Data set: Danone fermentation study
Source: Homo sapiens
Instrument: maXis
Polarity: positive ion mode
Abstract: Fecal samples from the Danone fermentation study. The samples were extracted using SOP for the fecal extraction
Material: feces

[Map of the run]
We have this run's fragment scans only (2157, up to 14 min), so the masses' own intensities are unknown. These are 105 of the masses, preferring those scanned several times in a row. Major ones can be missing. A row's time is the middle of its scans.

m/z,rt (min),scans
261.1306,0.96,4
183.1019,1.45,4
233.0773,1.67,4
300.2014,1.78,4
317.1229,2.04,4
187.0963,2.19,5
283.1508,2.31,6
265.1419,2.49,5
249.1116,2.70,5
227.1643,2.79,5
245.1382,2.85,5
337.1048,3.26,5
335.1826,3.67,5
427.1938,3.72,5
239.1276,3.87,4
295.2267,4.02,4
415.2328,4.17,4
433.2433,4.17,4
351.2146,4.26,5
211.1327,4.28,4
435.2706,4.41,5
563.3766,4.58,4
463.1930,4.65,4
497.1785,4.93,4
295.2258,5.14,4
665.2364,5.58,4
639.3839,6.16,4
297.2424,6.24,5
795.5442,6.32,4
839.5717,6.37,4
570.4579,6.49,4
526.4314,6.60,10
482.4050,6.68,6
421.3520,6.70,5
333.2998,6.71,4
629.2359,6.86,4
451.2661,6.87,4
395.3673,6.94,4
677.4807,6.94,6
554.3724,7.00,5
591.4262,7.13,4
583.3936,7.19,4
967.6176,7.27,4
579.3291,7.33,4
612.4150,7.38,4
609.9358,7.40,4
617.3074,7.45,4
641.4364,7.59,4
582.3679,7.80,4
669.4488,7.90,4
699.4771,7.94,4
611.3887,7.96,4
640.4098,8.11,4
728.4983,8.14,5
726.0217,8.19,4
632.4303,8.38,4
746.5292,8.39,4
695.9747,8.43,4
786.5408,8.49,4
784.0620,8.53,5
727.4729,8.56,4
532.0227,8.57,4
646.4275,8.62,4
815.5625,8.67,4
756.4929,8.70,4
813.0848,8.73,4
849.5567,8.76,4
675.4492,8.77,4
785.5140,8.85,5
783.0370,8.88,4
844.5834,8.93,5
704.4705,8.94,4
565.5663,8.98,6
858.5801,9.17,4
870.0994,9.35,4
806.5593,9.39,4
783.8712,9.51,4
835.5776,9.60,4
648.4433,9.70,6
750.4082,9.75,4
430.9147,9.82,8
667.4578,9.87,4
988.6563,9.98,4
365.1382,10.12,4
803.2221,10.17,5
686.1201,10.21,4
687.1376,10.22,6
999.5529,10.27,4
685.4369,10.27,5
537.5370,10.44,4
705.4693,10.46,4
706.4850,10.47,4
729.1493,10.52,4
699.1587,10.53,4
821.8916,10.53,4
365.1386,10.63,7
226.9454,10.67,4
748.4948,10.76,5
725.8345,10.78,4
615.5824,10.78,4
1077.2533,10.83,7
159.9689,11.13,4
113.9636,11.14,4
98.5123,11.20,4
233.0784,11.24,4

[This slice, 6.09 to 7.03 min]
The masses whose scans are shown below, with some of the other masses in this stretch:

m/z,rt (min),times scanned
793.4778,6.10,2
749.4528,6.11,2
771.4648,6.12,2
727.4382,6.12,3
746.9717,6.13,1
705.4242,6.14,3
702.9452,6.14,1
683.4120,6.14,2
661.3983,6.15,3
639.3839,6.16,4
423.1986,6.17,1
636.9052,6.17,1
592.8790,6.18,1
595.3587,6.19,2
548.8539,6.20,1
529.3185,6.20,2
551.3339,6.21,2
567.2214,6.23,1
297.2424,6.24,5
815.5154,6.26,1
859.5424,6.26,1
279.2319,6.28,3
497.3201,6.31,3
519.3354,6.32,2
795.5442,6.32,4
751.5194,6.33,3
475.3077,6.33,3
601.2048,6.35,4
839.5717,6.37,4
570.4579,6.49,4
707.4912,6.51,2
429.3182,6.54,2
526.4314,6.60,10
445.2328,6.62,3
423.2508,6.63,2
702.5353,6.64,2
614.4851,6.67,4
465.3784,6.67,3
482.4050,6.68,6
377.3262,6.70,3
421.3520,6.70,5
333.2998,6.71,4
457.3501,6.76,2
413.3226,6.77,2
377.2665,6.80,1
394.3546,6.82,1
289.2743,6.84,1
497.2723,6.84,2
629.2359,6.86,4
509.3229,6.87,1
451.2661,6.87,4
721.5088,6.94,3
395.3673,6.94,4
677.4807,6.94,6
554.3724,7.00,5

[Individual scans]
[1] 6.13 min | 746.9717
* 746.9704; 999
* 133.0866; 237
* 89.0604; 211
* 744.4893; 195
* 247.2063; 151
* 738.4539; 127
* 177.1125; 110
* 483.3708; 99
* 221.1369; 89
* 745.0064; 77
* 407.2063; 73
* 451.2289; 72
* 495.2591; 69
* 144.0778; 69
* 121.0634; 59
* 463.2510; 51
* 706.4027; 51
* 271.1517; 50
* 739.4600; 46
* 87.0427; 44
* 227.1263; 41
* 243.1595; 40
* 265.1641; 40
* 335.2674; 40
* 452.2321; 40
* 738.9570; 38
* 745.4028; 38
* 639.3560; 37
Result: By mass alone: 133.0866 C6H13O3+, 89.0604 C4H9O2+. Possible markers: 133.0866 (polyethylene glycol unit), 89.0604 (polyethylene glycol unit).

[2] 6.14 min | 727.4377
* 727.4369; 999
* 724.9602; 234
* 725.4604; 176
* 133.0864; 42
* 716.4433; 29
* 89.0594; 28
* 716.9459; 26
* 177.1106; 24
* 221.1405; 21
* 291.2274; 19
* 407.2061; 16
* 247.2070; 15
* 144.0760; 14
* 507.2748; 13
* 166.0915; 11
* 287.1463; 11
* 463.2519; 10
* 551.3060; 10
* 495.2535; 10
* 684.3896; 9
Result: By mass alone: 144.0760 C5H10N3O2+, 133.0864 C6H13O3+, 89.0594 C4H9O2+. Possible markers: 133.0864 (polyethylene glycol unit).

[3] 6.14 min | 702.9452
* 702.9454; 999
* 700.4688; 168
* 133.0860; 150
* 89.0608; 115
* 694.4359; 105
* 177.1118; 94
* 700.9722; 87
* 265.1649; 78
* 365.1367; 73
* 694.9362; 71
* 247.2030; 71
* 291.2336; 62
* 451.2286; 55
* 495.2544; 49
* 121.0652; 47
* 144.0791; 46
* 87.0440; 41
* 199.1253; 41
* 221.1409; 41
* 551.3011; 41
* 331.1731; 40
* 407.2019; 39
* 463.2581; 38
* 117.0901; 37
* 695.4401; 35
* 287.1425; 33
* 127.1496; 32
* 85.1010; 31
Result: By mass alone: 133.0860 C6H13O3+, 121.0652 C8H9O+, 87.0440 C4H7O2+, 85.1010 C6H13+. Possible markers: 133.0860 (polyethylene glycol unit).

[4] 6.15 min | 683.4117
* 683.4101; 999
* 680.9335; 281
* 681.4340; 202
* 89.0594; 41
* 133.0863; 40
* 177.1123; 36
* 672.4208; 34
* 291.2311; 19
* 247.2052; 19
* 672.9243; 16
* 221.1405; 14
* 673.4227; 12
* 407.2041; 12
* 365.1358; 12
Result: By mass alone: 133.0863 C6H13O3+, 89.0594 C4H9O2+.

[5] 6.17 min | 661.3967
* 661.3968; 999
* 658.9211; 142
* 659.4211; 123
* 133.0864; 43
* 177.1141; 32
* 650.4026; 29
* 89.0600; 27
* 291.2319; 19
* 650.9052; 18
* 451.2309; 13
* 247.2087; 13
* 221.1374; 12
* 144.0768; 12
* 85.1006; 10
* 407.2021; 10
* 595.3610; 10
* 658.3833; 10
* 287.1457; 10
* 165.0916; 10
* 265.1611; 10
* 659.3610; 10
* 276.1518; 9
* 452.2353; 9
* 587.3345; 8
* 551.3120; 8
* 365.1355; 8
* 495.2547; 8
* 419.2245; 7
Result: Ion formula probably C30H61O15+.

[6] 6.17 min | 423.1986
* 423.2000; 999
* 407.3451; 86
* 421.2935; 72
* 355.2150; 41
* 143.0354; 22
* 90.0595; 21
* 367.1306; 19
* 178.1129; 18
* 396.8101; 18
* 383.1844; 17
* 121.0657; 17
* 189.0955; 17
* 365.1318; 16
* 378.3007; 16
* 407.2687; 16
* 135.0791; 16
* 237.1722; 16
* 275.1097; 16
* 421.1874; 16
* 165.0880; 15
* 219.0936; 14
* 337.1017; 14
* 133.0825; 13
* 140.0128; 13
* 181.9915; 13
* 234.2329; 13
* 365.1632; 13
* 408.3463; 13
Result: Ion formula probably C20H32NaO8+. A better scan would help confirm this.

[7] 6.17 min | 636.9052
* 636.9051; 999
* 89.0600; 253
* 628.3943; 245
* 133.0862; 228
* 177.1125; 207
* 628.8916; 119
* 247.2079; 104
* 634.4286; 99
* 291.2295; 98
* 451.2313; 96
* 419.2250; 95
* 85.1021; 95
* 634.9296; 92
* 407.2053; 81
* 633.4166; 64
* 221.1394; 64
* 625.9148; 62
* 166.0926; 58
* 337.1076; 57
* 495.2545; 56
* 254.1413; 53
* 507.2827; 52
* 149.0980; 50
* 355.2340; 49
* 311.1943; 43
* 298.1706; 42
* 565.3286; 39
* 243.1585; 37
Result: By mass alone: 133.0862 C6H13O3+, 89.0600 C4H9O2+. Possible markers: 133.0862 (polyethylene glycol unit), 89.0600 (polyethylene glycol unit).

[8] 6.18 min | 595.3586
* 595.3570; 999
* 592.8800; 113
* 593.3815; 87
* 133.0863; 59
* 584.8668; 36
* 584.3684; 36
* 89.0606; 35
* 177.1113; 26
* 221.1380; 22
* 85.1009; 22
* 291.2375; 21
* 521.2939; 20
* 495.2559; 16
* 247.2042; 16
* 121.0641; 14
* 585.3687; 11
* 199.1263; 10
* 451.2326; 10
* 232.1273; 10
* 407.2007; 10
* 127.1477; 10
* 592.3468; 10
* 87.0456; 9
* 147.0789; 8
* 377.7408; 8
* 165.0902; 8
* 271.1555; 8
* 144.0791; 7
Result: By mass alone: 133.0863 C6H13O3+, 127.1477 C9H19+, 85.1009 C6H13+. Possible markers: 133.0863 (polyethylene glycol unit).

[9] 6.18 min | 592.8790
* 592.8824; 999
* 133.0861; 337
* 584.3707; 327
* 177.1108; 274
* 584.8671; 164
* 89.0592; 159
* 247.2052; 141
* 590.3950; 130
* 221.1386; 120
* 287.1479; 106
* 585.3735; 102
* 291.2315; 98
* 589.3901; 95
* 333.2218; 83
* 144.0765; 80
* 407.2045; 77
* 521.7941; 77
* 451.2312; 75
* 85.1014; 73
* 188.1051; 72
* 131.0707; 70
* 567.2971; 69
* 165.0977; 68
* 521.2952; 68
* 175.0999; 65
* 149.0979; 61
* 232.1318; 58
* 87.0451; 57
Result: By mass alone: 144.0765 C5H10N3O2+, 133.0861 C6H13O3+, 131.0707 C6H11O3+, 89.0592 C4H9O2+, 85.1014 C6H13+. Possible markers: 133.0861 (polyethylene glycol unit), 89.0592 (polyethylene glycol unit).

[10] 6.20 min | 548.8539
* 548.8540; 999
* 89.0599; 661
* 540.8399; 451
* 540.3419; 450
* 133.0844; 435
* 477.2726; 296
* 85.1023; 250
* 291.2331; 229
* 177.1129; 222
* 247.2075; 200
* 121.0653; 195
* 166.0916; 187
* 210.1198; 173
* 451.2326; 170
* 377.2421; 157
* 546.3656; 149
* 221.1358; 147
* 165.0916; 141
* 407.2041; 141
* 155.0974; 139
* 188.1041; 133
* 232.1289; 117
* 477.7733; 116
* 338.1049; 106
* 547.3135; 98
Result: By mass alone: 165.0916 C10H13O2+, 121.0653 C8H9O+, 89.0599 C4H9O2+. Possible markers: 89.0599 (polyethylene glycol unit).

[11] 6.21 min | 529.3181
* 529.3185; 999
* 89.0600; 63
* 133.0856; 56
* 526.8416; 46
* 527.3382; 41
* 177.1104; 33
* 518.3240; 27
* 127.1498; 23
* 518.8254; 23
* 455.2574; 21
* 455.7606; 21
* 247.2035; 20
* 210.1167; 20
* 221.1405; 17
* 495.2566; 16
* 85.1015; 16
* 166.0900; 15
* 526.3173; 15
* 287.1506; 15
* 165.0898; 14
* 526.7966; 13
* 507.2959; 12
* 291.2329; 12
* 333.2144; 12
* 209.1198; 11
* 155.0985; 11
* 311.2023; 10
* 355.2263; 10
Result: Ion formula probably C31H45O7+. A better scan would help confirm this.

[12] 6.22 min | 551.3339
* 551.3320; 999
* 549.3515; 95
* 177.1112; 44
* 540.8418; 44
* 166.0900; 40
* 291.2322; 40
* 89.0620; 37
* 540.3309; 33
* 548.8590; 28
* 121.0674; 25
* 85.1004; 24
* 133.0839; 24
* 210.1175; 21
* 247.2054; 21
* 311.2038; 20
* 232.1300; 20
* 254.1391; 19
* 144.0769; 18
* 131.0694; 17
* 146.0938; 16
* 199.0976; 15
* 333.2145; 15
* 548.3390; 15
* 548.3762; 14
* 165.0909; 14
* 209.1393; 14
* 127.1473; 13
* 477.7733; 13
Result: By mass alone: 127.1473 C9H19+, 85.1004 C6H13+.

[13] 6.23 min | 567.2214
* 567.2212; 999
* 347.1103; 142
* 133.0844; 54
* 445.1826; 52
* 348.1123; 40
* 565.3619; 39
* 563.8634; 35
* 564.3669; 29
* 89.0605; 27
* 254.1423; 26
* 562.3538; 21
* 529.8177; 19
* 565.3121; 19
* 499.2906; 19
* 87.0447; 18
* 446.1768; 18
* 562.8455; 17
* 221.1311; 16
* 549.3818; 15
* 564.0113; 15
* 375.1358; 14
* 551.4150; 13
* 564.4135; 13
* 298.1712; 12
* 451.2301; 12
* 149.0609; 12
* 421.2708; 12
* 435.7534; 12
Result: Ion formula probably C29H36NaO10+. A better scan would help confirm this.

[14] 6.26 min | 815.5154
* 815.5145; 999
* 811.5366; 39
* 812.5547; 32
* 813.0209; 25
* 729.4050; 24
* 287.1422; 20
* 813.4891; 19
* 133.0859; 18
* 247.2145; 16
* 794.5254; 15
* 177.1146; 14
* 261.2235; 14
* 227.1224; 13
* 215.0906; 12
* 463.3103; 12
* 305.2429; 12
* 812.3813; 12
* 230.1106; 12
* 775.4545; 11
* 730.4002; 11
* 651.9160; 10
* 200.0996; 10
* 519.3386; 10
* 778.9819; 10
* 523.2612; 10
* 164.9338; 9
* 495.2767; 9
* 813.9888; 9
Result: Ion formula probably C41H76NaO14+. This ion alone may not settle the call.

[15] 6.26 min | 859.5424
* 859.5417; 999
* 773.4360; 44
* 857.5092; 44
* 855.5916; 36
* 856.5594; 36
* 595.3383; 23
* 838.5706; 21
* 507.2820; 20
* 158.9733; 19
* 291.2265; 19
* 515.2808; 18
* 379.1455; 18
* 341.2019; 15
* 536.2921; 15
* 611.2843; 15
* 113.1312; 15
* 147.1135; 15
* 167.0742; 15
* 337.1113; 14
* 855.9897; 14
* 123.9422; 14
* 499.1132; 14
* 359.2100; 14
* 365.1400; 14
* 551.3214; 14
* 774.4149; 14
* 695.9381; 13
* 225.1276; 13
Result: Ion formula probably C43H80NaO15+. A better scan would help confirm this.

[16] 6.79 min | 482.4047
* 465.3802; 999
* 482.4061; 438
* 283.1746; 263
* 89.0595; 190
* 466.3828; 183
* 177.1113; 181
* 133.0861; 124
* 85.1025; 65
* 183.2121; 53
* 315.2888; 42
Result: Ion C25H56NO7+, likely [M+NH4]+ of C25H52O7; structure open. Class: Organooxygen compounds.
Possible structures for C25H52O7 [M+NH4]+ (probability): 33% CCCCCCCCCCCCCOCCOCCOCCOCCOCCOCCO; 15% CC(C)CCCCCCCCCCOCCOCCOCCOCCOCCOCCO; 52% other
Peak assignments: m/z 283.1746 C12H27O7+; m/z 465.3802 C25H53O7+; m/z 482.4061 precursor

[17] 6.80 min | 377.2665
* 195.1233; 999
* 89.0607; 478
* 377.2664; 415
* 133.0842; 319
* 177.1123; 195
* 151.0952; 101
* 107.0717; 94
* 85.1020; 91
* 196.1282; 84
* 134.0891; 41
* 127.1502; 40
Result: Ion formula probably C21H38NaO4+. This ion alone may not settle the call.

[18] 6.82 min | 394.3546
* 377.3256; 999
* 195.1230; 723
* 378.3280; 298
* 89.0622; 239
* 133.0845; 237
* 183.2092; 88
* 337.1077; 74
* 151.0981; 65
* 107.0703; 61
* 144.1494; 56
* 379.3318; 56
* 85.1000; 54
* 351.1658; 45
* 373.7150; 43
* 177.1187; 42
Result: Ion C21H48NO5+, likely [M+NH4]+ of C21H44O5; structure open. A better scan would help confirm this.
Possible structures for C21H44O5 [M+NH4]+ (probability): 17% 2-[2-[2-(2-tridecoxyethoxy)ethoxy]ethoxy]ethanol, CCCCCCCCCCCCCOCCOCCOCCOCCO; 7% 2-[2-[2-[2-(11-methyldodecoxy)ethoxy]ethoxy]ethoxy]ethanol, CC(C)CCCCCCCCCCOCCOCCOCCOCCO; 76% other
Peak assignments: m/z 107.0703 C4H11O3+; m/z 195.1230 C8H19O5+; m/z 377.3256 C21H45O5+

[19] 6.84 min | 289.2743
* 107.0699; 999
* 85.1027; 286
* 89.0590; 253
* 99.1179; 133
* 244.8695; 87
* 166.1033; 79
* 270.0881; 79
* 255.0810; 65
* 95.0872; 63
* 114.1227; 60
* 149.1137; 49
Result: Ion C17H37O3+, likely [M+H]+ of C17H36O3; structure open. A better scan would help confirm this.
Peak assignments: m/z 107.0699 C4H11O3+

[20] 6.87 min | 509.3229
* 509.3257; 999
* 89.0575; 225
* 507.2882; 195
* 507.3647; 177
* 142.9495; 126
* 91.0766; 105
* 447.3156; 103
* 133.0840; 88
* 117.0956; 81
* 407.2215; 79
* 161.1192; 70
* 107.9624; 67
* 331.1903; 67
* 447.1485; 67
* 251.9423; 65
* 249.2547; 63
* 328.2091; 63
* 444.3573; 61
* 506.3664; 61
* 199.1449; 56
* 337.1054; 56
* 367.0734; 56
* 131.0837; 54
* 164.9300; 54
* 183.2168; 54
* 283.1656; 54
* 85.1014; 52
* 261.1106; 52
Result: Ion formula probably C30H46NaO5+.

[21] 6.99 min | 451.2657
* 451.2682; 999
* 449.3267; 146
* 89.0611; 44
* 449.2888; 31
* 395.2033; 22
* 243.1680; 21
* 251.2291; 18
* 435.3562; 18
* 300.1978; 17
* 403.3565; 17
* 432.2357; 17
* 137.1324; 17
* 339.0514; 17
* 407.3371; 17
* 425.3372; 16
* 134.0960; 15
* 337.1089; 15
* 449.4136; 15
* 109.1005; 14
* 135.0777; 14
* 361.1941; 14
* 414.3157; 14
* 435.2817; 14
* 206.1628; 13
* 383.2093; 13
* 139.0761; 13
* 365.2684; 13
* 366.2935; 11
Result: The ion is C23H40NaO7+. This ion alone may not settle the call.

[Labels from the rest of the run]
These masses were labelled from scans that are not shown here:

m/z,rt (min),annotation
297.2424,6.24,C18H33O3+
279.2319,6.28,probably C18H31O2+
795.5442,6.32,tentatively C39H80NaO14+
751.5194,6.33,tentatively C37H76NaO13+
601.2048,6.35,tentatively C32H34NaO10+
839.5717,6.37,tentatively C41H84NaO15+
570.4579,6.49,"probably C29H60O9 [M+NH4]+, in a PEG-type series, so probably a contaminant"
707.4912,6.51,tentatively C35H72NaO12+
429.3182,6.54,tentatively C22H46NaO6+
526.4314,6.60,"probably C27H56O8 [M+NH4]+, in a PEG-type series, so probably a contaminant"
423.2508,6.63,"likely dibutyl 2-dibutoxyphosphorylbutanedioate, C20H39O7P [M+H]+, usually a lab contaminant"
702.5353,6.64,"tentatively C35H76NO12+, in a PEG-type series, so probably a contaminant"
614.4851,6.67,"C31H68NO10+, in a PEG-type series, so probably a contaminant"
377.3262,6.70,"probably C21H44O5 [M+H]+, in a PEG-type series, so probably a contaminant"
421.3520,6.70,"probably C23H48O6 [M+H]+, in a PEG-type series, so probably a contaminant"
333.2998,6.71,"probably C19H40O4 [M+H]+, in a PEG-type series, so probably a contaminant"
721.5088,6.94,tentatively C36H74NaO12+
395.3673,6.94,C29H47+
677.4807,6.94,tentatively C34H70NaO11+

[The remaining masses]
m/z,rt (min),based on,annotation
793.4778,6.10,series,"likely an ethoxylated polymer, in a series with steps of C2H4O"
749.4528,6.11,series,"likely an ethoxylated polymer, in a series with steps of C2H4O"
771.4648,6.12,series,"likely an ethoxylated polymer, in a series with steps of C2H4O"
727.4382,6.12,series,"likely an ethoxylated polymer, in a series with steps of C2H4O"
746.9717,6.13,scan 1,unassigned
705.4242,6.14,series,"likely an ethoxylated polymer, in a series with steps of C2H4O"
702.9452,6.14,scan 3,unassigned
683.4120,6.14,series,"likely an ethoxylated polymer, in a series with steps of C2H4O"
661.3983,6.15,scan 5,"tentatively C30H61O15+, in a PEG-type series, so probably a contaminant"
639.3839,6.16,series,"likely an ethoxylated polymer, in a series with steps of C2H4O"
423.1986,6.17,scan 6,tentatively C20H32NaO8+
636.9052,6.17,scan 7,unassigned
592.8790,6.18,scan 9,unassigned
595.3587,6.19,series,"likely an ethoxylated polymer, in a series with steps of C2H4O"
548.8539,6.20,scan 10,unassigned
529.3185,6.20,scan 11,tentatively C31H45O7+
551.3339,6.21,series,"likely an ethoxylated polymer, in a series with steps of C2H4O"
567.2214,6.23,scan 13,tentatively C29H36NaO10+
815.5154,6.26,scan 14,tentatively C41H76NaO14+
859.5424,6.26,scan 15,tentatively C43H80NaO15+
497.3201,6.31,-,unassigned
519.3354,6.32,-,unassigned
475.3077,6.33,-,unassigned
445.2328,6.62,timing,"probably [M+Na]+ of the molecule that gives 423.2508 (likely dibutyl 2-dibutoxyphosphorylbutanedioate), usually a lab contaminant"
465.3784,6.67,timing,"probably [M+H]+ of the molecule that gives 482.4050 (C25H52O7), in a PEG-type series, so probably a contaminant"
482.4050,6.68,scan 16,"probably C25H52O7 [M+NH4]+, in a PEG-type series, so probably a contaminant"
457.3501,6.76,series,"likely an ethoxylated polymer, in a series with steps of C2H4O"
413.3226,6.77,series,"likely an ethoxylated polymer, in a series with steps of C2H4O"
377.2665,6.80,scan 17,tentatively C21H38NaO4+
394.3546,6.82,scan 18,probably C21H44O5 [M+NH4]+
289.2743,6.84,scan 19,"probably C17H36O3 [M+H]+, in a PEG-type series, so probably a contaminant"
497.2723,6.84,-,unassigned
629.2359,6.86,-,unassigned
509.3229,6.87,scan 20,tentatively C30H46NaO5+
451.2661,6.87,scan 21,probably C23H40NaO7+
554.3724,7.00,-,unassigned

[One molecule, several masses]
- At 6.63 min, 2 masses probably come from one molecule, likely dibutyl 2-dibutoxyphosphorylbutanedioate (C20H39O7P), usually a lab contaminant: 423.2508 [M+H]+ and 445.2328 [M+Na]+.
- At 6.68 min, 2 masses probably come from one molecule, C25H52O7, in a PEG-type series, so probably a contaminant: 482.4050 [M+NH4]+ and 465.3784 [M+H]+.